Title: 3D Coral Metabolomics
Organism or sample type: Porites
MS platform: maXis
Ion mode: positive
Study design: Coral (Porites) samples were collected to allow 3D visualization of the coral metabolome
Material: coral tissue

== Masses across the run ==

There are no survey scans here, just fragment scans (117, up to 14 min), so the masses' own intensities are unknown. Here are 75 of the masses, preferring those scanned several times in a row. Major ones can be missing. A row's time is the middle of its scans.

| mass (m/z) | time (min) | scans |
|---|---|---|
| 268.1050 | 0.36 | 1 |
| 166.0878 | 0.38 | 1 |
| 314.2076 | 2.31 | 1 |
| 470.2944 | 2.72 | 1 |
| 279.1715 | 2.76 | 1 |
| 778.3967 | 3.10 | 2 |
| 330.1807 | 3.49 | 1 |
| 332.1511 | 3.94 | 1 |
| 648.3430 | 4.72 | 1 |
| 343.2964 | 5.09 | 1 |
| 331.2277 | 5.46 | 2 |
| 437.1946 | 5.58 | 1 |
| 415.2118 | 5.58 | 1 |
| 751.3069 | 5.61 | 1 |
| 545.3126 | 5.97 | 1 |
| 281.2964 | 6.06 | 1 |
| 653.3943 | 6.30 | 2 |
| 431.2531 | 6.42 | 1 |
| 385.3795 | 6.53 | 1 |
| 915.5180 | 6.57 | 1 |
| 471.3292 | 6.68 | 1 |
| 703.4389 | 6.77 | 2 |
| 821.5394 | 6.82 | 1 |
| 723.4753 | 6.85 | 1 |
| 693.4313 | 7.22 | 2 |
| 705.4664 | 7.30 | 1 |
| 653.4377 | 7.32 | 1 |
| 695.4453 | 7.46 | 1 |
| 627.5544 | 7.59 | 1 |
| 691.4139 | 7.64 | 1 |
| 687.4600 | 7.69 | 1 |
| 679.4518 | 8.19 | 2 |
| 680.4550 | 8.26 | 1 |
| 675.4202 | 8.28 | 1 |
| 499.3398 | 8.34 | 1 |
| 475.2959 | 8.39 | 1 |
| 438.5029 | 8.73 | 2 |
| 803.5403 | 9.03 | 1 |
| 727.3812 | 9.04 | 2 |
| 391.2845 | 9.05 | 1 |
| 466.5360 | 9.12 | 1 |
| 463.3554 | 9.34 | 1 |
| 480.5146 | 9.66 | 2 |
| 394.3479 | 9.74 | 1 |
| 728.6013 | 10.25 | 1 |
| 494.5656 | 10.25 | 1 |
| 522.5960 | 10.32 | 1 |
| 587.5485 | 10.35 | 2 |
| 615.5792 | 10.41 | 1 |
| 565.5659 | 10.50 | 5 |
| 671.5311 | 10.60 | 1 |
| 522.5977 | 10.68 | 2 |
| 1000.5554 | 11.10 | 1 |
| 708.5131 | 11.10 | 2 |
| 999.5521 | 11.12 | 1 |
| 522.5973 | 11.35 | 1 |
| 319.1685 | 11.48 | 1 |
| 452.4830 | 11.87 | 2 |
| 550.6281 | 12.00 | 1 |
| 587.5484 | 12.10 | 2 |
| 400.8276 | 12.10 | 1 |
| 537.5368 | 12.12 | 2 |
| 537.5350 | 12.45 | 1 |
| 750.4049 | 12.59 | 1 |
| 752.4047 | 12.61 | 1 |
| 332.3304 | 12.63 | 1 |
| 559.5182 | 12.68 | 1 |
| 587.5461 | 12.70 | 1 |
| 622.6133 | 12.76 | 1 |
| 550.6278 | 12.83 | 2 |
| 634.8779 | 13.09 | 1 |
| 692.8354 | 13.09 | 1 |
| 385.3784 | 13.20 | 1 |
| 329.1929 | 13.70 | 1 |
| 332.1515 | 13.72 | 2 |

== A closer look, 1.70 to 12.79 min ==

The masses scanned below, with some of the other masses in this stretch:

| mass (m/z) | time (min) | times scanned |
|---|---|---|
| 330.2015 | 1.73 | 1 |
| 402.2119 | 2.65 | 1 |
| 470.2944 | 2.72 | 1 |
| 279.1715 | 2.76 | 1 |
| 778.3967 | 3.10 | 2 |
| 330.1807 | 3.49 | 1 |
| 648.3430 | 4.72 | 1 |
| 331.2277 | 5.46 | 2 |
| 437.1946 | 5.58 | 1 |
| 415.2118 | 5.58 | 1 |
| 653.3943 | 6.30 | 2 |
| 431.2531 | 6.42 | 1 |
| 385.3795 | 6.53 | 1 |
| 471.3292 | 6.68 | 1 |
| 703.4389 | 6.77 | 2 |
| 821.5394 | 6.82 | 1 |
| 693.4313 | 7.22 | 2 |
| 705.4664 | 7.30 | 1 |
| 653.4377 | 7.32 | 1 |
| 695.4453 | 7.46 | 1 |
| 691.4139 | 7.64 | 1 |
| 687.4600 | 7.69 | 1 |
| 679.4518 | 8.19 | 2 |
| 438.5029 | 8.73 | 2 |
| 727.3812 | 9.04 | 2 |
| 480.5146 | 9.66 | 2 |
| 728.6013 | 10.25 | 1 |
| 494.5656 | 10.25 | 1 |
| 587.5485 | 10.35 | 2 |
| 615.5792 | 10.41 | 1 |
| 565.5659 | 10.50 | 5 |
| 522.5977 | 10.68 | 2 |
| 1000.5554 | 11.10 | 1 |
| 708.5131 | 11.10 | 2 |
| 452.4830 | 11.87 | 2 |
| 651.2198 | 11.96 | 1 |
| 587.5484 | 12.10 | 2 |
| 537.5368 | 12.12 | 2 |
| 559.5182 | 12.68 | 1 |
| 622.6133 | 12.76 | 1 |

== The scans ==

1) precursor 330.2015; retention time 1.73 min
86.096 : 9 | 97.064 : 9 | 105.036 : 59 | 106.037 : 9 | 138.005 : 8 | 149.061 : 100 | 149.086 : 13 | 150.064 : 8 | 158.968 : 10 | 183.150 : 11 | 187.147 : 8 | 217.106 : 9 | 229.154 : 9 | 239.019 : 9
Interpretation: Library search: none. No formula scored well. Fragments with one fitting formula: 86.096 C5H12N+.

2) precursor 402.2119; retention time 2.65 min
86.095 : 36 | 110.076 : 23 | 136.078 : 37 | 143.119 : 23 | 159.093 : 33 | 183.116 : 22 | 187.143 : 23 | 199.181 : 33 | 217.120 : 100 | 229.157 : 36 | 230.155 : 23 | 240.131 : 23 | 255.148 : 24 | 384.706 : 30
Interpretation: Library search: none. No formula scored well. Fragments with one fitting formula: 86.095 C5H12N+. Often a marker: 86.095 (leucine or isoleucine immonium); isomers are possible.

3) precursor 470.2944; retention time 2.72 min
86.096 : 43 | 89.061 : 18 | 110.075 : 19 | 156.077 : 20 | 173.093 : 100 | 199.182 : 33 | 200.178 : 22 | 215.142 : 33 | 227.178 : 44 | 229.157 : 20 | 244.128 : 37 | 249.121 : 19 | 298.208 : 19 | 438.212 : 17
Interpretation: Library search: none. No formula scored well. Fragments with one fitting formula: 86.096 C5H12N+. Often a marker: 86.096 (leucine or isoleucine immonium); isomers are possible.

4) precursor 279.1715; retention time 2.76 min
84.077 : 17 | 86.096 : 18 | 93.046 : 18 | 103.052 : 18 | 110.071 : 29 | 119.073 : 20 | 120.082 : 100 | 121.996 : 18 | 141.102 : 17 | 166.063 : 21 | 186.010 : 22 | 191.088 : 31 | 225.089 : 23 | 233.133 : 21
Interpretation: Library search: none. No formula scored well. Fragments with one fitting formula: 120.082 C8H10N+, 86.096 C5H12N+. Often a marker: 120.082 (phenylalanine immonium), 86.096 (leucine or isoleucine immonium); isomers are possible.

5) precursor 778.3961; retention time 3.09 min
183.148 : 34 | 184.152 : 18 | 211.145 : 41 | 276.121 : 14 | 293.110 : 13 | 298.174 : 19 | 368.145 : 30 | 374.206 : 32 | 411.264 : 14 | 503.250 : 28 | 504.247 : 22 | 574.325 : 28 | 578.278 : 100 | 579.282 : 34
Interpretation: Best ion formula, uncertain: C36H56N7O12+. (p = 0.80).
Peak assignments: m/z 411.264 C25H35N2O3+; m/z 293.110 C9H17N4O7+; m/z 211.145 C11H19N2O2+; m/z 183.148 C10H19N2O+
Chance of each structure for C36H55N7O12 [M+H]+: CCC(C)C(NC(=O)C1CCCN1C(=O)C(NC(=O)C(N)C(C)O)C(C)C)C(=O)NC(Cc1ccc(O)cc1)C(=O)NC(CCC(=O)O)C(=O)NCC(=O)O (19%); none of these (81%)

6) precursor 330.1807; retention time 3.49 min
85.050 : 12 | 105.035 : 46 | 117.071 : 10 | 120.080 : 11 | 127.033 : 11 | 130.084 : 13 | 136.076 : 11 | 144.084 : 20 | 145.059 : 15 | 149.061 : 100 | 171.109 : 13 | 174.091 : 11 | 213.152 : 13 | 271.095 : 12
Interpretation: Best ion formula, uncertain: C18H24N3O3+. (p = 0.57).
Peak assignments: m/z 174.091 C11H12NO+ loss of C7H12N2O2; m/z 149.061 C9H9O2+ loss of C9H15N3O; m/z 136.076 C8H10NO+ loss of C10H14N2O2; m/z 120.080 C8H10N+; m/z 117.071 C9H9+; m/z 105.035 C7H5O+

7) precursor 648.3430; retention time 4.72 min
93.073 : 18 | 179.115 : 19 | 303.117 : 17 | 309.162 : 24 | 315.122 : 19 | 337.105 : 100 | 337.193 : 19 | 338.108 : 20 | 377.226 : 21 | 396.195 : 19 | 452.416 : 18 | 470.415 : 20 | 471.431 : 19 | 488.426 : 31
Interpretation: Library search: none. No formula scored well.

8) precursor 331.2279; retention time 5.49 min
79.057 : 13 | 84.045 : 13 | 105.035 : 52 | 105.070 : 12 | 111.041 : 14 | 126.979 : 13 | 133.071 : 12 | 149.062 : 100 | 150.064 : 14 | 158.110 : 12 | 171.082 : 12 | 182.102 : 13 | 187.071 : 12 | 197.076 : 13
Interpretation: Best ion formula, uncertain: C21H31O3+. A better scan would help confirm this. Some main peaks are unassigned, so the spectrum may be mixed.

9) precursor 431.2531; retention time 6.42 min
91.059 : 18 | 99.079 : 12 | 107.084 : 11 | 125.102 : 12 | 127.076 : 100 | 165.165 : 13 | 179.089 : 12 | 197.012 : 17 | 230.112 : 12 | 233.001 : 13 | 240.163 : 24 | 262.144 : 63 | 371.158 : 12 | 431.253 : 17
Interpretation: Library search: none. No formula scored well. Fragments with one fitting formula: 127.076 C7H11O2+.

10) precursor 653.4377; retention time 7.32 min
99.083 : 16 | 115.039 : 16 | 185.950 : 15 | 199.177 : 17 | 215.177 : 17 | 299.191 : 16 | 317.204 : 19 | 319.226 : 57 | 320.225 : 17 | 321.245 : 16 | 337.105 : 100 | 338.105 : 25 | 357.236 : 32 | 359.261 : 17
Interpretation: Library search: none. No formula scored well. Fragments with one fitting formula: 115.039 C5H7O3+.

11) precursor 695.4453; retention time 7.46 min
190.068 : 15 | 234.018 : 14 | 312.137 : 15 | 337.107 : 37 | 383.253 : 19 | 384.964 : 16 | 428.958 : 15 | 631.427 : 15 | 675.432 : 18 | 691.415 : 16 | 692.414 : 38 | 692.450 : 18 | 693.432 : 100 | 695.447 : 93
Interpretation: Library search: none. No formula scored well. Mass differences fit CH2O2 + H2O to 631.427.

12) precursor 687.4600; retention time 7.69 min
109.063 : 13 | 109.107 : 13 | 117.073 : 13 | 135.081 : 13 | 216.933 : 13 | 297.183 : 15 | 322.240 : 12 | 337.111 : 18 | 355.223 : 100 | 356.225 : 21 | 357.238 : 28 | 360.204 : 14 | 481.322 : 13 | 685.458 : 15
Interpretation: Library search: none. No formula scored well.

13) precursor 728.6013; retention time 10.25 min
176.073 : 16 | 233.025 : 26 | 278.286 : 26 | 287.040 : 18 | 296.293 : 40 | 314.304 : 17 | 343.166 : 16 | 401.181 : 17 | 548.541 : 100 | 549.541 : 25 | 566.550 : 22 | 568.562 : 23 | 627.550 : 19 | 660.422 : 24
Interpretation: Best ion formula, uncertain: C42H82NO8+.

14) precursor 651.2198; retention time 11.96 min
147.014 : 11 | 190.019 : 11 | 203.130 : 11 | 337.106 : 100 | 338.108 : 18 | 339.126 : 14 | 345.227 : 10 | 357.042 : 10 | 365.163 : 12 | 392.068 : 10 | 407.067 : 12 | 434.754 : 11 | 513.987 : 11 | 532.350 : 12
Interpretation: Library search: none. No formula scored well.

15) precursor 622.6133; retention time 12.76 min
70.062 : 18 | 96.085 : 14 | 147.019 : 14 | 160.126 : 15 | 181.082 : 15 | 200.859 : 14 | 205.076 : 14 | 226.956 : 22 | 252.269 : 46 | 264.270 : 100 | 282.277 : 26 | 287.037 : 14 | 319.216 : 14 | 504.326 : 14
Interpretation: Lipid: Cer 18:1;O2/22:0 (C40H79NO3, [M+H]+). Double-bond positions are not determined.
Peak assignments: m/z 282.277 C18H36NO+; m/z 264.270 C18H34N+; m/z 252.269 C17H34N+

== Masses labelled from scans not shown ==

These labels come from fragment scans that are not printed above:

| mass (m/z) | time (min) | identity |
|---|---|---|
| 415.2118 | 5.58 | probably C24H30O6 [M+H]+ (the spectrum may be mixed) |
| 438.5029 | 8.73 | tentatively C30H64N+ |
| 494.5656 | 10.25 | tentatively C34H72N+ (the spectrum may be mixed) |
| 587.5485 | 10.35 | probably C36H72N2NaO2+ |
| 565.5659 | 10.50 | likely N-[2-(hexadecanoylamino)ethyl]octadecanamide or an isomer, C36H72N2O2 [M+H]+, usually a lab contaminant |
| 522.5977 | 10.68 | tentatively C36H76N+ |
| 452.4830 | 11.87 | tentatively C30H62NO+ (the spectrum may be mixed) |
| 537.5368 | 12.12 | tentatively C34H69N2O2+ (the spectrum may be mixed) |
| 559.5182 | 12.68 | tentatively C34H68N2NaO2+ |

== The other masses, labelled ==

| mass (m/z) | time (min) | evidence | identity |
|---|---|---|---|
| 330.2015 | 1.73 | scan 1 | unlabelled |
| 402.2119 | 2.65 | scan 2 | unlabelled |
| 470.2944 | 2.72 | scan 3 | unlabelled |
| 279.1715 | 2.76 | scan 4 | unlabelled |
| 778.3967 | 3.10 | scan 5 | tentatively C36H56N7O12+ |
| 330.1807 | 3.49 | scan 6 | tentatively C18H24N3O3+ |
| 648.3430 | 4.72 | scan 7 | unlabelled |
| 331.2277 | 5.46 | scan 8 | tentatively C21H31O3+ (the spectrum may be mixed) |
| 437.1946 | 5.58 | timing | probably [M+Na]+ of the molecule that gives 415.2118 (C24H30O6) |
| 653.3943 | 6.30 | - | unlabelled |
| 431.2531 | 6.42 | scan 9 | unlabelled |
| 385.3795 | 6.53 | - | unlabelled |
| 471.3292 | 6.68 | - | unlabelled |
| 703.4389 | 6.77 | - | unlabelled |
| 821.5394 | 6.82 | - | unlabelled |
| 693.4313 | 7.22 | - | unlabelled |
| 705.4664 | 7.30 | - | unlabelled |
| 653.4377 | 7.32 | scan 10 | unlabelled |
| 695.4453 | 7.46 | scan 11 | unlabelled |
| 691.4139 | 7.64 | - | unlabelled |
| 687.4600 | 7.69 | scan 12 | unlabelled |
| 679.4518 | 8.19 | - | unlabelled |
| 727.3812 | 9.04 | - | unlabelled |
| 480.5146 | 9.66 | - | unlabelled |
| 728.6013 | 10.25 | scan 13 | tentatively C42H82NO8+ |
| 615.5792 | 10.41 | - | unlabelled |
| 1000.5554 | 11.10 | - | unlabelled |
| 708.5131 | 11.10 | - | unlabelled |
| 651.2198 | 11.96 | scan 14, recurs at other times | unlabelled (perhaps background, or a peak's tail) |
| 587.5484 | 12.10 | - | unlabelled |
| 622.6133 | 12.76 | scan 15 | Cer 18:1;O2/22:0, C40H79NO3 [M+H]+ |

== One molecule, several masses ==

- At 5.58 min, 2 masses probably come from one molecule, C24H30O6: 415.2118 [M+H]+ and 437.1946 [M+Na]+.